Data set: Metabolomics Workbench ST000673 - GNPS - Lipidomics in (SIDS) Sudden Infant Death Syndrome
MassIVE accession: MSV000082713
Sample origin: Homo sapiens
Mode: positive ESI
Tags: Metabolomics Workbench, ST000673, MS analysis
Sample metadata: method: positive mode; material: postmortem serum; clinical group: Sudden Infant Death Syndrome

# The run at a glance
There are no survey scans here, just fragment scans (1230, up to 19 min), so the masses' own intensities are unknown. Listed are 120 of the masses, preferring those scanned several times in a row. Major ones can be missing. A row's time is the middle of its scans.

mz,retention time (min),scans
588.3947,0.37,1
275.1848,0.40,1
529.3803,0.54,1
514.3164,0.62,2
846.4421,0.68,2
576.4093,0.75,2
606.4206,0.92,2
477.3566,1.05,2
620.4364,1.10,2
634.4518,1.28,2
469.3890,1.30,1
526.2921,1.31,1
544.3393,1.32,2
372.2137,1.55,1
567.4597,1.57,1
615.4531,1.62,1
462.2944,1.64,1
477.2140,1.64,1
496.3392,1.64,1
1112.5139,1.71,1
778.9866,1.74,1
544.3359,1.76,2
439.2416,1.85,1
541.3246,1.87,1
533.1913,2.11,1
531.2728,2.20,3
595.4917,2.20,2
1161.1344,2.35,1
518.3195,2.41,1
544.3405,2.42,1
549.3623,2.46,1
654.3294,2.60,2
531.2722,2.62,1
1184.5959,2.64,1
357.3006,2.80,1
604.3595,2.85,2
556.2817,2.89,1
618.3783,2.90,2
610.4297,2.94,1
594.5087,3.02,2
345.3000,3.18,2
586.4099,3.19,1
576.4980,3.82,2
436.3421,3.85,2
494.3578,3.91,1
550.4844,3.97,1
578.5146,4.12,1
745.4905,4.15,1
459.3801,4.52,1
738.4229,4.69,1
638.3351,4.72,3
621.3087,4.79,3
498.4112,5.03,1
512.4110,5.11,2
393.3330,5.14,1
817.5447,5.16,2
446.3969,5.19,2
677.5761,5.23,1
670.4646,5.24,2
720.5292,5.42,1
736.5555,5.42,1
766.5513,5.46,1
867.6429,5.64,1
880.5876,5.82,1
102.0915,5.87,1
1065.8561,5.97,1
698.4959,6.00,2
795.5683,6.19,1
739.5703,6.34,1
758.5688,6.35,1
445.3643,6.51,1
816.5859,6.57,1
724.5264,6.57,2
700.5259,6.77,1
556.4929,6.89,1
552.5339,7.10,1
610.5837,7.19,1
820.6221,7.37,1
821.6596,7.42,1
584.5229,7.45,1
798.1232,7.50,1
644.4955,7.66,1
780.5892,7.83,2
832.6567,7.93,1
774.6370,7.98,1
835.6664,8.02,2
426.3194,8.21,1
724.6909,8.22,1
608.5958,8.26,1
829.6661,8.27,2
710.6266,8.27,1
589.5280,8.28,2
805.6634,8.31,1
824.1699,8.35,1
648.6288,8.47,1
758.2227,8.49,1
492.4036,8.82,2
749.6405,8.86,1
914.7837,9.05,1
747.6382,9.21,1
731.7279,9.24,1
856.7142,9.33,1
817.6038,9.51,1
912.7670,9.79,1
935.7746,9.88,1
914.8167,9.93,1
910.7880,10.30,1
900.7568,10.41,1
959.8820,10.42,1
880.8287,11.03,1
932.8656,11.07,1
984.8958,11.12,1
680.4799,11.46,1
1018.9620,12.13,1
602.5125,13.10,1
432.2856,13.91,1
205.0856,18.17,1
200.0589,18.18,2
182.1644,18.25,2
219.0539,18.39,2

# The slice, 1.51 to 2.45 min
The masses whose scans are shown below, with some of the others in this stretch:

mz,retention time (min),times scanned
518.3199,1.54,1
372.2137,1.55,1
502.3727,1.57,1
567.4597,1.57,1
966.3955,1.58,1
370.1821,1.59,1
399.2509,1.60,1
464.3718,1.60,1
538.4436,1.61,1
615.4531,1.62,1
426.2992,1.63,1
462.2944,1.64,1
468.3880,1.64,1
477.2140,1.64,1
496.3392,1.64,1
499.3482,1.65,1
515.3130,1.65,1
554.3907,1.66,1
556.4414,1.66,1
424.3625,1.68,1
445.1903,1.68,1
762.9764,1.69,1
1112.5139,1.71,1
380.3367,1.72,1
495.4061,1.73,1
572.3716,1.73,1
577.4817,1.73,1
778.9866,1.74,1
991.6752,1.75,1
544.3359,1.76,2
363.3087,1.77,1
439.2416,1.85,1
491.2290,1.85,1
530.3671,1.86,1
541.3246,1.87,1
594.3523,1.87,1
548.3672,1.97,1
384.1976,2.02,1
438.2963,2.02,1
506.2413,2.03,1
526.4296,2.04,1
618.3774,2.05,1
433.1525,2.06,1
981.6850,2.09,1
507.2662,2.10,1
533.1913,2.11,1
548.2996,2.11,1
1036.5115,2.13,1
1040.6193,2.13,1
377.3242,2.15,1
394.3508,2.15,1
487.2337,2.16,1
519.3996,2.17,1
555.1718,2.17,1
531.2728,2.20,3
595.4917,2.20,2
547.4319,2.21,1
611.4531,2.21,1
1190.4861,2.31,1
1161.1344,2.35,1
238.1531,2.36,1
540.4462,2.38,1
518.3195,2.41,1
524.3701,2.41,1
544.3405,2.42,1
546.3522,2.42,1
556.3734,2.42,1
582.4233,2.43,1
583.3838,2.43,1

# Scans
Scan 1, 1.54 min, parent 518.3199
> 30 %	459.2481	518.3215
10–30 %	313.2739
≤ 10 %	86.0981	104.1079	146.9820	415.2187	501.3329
Composition C24H50NNaO7P+; not identified further. Likely class: Glycerophospholipids.
Peak formulas, by exact mass: 518.3215: precursor; 459.2481: C21H41NaO7P+; 313.2739: C19H37O3+; 146.9820: C2H5NaO4P+; 104.1079: C5H14NO+

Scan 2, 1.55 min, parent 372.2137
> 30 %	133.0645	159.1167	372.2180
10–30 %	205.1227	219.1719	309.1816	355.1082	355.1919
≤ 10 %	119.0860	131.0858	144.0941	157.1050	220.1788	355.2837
Tentative composition C22H30NO4+.
Peak formulas, by exact mass: 372.2180: precursor; 355.1919: C22H27O4+; 205.1227: C13H17O2+; 159.1167: C12H15+; 133.0645: C9H9O+; 119.0860: C9H11+

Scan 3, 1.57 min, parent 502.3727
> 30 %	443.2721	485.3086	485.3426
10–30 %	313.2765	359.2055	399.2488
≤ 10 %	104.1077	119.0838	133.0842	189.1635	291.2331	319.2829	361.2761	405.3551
Tentative composition C27H52NO7+. This scan alone may not settle the call.

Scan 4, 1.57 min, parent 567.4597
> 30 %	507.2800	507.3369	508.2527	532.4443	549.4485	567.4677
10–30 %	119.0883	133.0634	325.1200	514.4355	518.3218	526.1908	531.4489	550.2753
Mass differences fit H2O to 549.4485. Formula: undetermined. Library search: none.

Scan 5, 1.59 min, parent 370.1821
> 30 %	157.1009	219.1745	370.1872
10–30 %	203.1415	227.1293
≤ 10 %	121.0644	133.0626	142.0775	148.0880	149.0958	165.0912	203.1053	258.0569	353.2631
C22H28NO2S+; most likely C22H27NO2S as [M+H]+. No structure assigned. Likely class: Benzothiazoles.
Peak formulas, by exact mass: 370.1872: precursor; 258.0569: C14H12NO2S+; 227.1293: C15H17NO+•; 219.1745: C15H23O+; 165.0912: C10H13O2+; 157.1009: C12H13+; 121.0644: C8H9O+
Ranked candidates for C22H27NO2S [M+H]+: CC(C)(C)c1cc(Cn2c(=O)sc3ccccc32)cc(C(C)(C)C)c1O (in silico): 0.17; CC(C)(C)c1cc(Cn2c(=S)oc3ccccc32)cc(C(C)(C)C)c1O: 0.07; not listed: 0.76

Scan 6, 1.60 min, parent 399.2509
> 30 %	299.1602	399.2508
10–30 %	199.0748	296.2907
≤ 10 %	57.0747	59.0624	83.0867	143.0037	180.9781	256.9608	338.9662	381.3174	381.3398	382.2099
[M+H]+ of C18H39O7P, probably Tri(butoxyethyl)phosphate, CCCCOCCOP(=O)(OCCOCCCC)OCCOCCCC.

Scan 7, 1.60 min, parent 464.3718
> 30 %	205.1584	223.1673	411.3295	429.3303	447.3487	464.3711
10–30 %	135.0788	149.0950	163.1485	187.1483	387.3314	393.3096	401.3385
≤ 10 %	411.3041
Composition C28H50NO4+; not identified further. This scan alone may not settle the call.

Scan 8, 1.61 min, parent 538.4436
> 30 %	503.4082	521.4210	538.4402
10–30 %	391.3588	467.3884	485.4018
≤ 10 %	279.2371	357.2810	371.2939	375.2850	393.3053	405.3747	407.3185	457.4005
C32H60NO5+; most likely C32H56O5 as [M+NH4]+. No structure assigned.
Peak formulas, by exact mass: 521.4210: C32H57O5+; 503.4082: C32H55O4+; 485.4018: C32H53O3+; 467.3884: C32H51O2+; 407.3185: C25H43O4+; 391.3588: C26H47O2+

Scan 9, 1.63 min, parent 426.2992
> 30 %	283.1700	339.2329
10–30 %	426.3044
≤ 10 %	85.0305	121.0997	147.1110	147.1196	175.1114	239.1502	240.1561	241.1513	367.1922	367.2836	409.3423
Composition C27H40NO3+; not identified further.
Peak formulas, by exact mass: 426.3044: precursor; 339.2329: C23H31O2+; 283.1700: C19H23O2+; 175.1114: C12H15O+

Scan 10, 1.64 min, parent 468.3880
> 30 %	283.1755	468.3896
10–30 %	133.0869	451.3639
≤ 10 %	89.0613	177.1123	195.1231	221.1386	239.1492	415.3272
[M+NH4]+ of C24H50O7; a weak lead is Hexaethylene glycol monododecyl ether, CCCCCCCCCCCCOCCOCCOCCOCCOCCOCCO or something close to it.
Peak formulas, by exact mass: 468.3896: precursor; 451.3639: C24H51O7+; 283.1755: C12H27O7+
Ranked candidates for C24H50O7 [M+NH4]+: Hexaethylene glycol monododecyl ether, CCCCCCCCCCCCOCCOCCOCCOCCOCCOCCO: 0.27; CCCCCCCCCCC(C)OCCOCCOCCOCCOCCOCCO (in silico): 0.04; CCCCCCCC(CCCC)OCCOCCOCCOCCOCCOCCO: 0.03; not listed: 0.66

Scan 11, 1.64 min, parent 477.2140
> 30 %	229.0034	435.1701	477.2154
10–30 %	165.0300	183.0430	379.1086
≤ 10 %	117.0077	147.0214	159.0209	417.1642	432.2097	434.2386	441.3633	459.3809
Tentative composition C22H39O7P2+. Likely class: Benzene and substituted derivatives.
Peak formulas, by exact mass: 477.2154: precursor; 435.1701: C19H33O7P2+; 379.1086: C15H25O7P2+; 229.0034: C5H11O6P2+

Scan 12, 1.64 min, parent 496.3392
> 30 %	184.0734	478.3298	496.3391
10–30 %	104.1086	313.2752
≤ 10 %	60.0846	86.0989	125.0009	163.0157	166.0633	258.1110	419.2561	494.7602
C24H50NO7P, seen as [M+H]+: LPC 16:0.
Peak formulas, by exact mass: 496.3391: precursor; 478.3298: C24H49NO6P+; 313.2752: C19H37O3+; 184.0734: C5H15NO4P+; 125.0009: C2H6O4P+

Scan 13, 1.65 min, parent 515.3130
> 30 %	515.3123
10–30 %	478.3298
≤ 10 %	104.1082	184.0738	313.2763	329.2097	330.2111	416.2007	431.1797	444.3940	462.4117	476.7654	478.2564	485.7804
Formula: undetermined. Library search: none.

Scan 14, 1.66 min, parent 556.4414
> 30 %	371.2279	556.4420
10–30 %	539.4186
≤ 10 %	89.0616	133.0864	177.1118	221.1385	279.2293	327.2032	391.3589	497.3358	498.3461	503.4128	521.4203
[M+NH4]+ of C28H58O9; a weak lead is Octaethylene glycol monododecyl ether, CCCCCCCCCCCCOCCOCCOCCOCCOCCOCCOCCOCCO or something close to it. Likely class: Organooxygen compounds.
Peak formulas, by exact mass: 556.4420: precursor; 539.4186: C28H59O9+; 371.2279: C16H35O9+; 327.2032: C14H31O8+; 221.1385: C10H21O5+; 177.1118: C8H17O4+; 133.0864: C6H13O3+

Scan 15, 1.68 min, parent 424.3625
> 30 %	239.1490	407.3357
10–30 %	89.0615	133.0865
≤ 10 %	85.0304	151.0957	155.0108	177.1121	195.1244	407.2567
Mass differences fit NH3 to 407.3357. Fragments with one fitting formula: 133.0865 C6H13O3+. Formula: undetermined. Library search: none.

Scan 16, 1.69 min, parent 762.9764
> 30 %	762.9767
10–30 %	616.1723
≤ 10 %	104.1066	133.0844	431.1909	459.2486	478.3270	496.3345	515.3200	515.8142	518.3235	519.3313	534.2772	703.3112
Fragments with one fitting formula: 104.1066 C5H14NO+. Formula: undetermined. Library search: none.

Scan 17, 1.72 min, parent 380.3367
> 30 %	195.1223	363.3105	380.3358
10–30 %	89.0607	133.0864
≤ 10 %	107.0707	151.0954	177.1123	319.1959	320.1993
Likely 3,6,9,12-Tetraoxatetracosan-1-ol, CCCCCCCCCCCCOCCOCCOCCOCCO or a close isomer (C20H42O5, [M+NH4]+). Likely class: Organooxygen compounds.
Peak formulas, by exact mass: 380.3358: precursor; 363.3105: C20H43O5+; 195.1223: C8H19O5+

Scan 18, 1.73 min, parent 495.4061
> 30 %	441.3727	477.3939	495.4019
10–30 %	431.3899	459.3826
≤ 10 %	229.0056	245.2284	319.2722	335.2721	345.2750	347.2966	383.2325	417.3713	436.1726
C30H55O5+; most likely C30H54O5 as [M+H]+. No structure assigned.
Peak formulas, by exact mass: 495.4019: precursor; 477.3939: C30H53O4+; 459.3826: C30H51O3+; 441.3727: C30H49O2+; 431.3899: C29H51O2+; 417.3713: C28H49O2+; 347.2966: C23H39O2+

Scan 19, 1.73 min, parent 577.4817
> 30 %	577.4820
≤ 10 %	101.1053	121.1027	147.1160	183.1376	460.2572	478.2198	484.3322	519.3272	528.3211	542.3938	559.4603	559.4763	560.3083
Tentative composition C36H65O5+.

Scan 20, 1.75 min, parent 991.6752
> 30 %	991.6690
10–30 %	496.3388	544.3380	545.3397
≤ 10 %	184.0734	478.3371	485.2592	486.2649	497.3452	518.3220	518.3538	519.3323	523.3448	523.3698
Tentative composition C48H101N2O14P2+. Another ion of the same compound would help confirm this.

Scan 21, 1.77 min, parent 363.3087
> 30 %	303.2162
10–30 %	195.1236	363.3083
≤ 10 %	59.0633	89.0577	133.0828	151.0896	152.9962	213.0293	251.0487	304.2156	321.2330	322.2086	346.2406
Elutes with scan 17, and together they fit one molecule, C20H42O5, as [M+NH4]+ there and [M+H]+ here. The ion is then C20H43O5+.

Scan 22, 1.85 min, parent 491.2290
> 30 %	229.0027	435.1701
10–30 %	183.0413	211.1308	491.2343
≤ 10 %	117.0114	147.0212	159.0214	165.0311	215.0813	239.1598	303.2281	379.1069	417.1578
Tentative composition C23H41O7P2+. Likely class: Benzene and substituted derivatives.
Peak formulas, by exact mass: 491.2343: precursor; 435.1701: C19H33O7P2+; 379.1069: C15H25O7P2+; 229.0027: C5H11O6P2+; 165.0311: C5H10O4P+; 147.0212: C5H8O3P+

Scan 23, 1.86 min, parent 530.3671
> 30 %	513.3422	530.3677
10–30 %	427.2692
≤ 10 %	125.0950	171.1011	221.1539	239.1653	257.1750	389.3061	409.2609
C28H52NO8+; most likely C28H48O8 as [M+NH4]+. No structure assigned.
Peak formulas, by exact mass: 530.3677: precursor; 513.3422: C28H49O8+; 427.2692: C23H39O7+; 257.1750: C14H25O4+; 171.1011: C9H15O3+
Ranked candidates for C28H48O8 [M+NH4]+: CC1(C)COC(=O)CCCCCCCC(=O)OCC(C)(C)COC(=O)CCCCCCCC(=O)OC1 (in silico): 0.14; not listed: 0.86

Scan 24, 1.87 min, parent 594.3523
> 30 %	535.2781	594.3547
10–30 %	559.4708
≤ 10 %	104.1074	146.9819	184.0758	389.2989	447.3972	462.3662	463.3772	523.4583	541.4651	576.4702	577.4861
Likely the lipid LPC 22:4 (C30H54NO7P, [M+Na]+).
Peak formulas, by exact mass: 594.3547: precursor; 535.2781: C27H45NaO7P+; 184.0758: C12H10NO+; 146.9819: C2H5NaO4P+; 104.1074: C5H14NO+

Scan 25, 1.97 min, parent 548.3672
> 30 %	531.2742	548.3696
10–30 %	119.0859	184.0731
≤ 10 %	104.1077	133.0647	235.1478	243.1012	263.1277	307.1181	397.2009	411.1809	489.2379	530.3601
Composition C28H55NO7P+; not identified further.

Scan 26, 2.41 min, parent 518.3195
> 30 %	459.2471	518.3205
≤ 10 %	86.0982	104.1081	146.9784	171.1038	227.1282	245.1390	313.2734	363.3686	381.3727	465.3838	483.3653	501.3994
Likely the lipid LPC 16:0 (C24H50NO7P, [M+Na]+).
Peak formulas, by exact mass: 518.3205: precursor; 459.2471: C21H41NaO7P+; 313.2734: C19H37O3+; 227.1282: C12H19O4+; 104.1081: C5H14NO+

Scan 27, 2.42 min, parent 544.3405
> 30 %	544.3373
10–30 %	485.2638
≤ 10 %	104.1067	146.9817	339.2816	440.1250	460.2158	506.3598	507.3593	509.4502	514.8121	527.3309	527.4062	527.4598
Fragments with one fitting formula: 104.1067 C5H14NO+. Formula: undetermined. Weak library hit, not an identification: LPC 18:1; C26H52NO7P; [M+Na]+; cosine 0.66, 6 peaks.

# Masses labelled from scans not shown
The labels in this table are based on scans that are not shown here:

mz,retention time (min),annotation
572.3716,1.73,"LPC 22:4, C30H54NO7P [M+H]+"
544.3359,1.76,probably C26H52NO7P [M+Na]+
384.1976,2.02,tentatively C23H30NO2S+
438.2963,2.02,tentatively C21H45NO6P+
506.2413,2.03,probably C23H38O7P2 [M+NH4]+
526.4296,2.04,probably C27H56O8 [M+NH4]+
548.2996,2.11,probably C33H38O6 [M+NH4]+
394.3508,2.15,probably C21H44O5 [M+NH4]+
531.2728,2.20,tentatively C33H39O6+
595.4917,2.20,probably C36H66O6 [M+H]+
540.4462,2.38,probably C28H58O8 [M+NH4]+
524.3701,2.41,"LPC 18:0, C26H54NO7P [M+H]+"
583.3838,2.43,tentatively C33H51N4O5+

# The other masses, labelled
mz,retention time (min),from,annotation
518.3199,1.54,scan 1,C24H50NNaO7P+
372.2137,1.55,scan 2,tentatively C22H30NO4+
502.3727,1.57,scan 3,tentatively C27H52NO7+
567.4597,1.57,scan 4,unlabelled
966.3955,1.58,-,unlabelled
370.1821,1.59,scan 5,probably C22H27NO2S [M+H]+
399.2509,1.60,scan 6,"likely Tri(butoxyethyl)phosphate, C18H39O7P [M+H]+, usually a lab contaminant"
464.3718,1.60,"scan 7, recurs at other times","probably C28H50NO4+ (perhaps background, or a peak's tail)"
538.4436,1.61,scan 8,probably C32H56O5 [M+NH4]+
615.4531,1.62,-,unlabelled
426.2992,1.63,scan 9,C27H40NO3+
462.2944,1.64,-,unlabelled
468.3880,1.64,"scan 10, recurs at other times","tentatively Hexaethylene glycol monododecyl ether or an isomer, C24H50O7 [M+NH4]+, usually a lab contaminant (perhaps background, or a peak's tail)"
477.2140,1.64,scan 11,tentatively C22H39O7P2+
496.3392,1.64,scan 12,"putatively LPC 16:0, C24H50NO7P [M+H]+"
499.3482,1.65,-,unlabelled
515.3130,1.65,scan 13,unlabelled
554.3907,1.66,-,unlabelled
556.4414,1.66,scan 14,"tentatively Octaethylene glycol monododecyl ether or an isomer, C28H58O9 [M+NH4]+, usually a lab contaminant"
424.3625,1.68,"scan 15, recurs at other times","unlabelled (perhaps background, or a peak's tail)"
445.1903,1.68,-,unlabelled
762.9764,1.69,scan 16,unlabelled
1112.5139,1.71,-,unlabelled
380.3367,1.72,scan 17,"likely 3,6,9,12-Tetraoxatetracosan-1-ol or an isomer, C20H42O5 [M+NH4]+, usually a lab contaminant"
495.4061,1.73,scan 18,probably C30H54O5 [M+H]+
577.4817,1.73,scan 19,tentatively C36H65O5+
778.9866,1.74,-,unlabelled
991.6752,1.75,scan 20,tentatively C48H101N2O14P2+
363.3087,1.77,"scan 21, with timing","probably [M+H]+ of the molecule that gives 380.3367 (likely 3,6,9,12-Tetraoxatetracosan-1-ol or an isomer), usually a lab contaminant"
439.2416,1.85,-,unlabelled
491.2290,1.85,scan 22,tentatively C23H41O7P2+
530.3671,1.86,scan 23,probably C28H48O8 [M+NH4]+
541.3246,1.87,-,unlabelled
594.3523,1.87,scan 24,"likely LPC 22:4, C30H54NO7P [M+Na]+"
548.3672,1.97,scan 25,probably C28H55NO7P+
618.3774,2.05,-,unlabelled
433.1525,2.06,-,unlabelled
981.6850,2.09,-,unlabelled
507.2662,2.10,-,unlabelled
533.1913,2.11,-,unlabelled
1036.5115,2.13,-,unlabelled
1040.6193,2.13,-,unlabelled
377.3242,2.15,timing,probably [M+H]+ of the molecule that gives 394.3508 (C21H44O5)
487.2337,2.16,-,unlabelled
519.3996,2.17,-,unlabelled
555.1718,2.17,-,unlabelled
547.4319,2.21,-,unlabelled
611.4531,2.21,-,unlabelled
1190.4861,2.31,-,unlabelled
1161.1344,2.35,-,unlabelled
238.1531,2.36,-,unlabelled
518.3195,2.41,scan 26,"likely LPC 16:0, C24H50NO7P [M+Na]+"
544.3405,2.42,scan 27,unlabelled
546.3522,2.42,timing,probably [M+Na]+ of the molecule that gives 524.3701 (LPC 18:0)
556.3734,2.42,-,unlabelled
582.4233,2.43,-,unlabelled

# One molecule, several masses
- At 1.72 min, 2 masses probably come from one molecule, likely 3,6,9,12-Tetraoxatetracosan-1-ol or an isomer (C20H42O5), usually a lab contaminant: 380.3367 [M+NH4]+ and 363.3087 [M+H]+.
- At 2.15 min, 2 masses probably come from one molecule, C21H44O5: 394.3508 [M+NH4]+ and 377.3242 [M+H]+.
- At 2.41 min, 2 masses probably come from one molecule, LPC 18:0 (C26H54NO7P): 524.3701 [M+H]+ and 546.3522 [M+Na]+.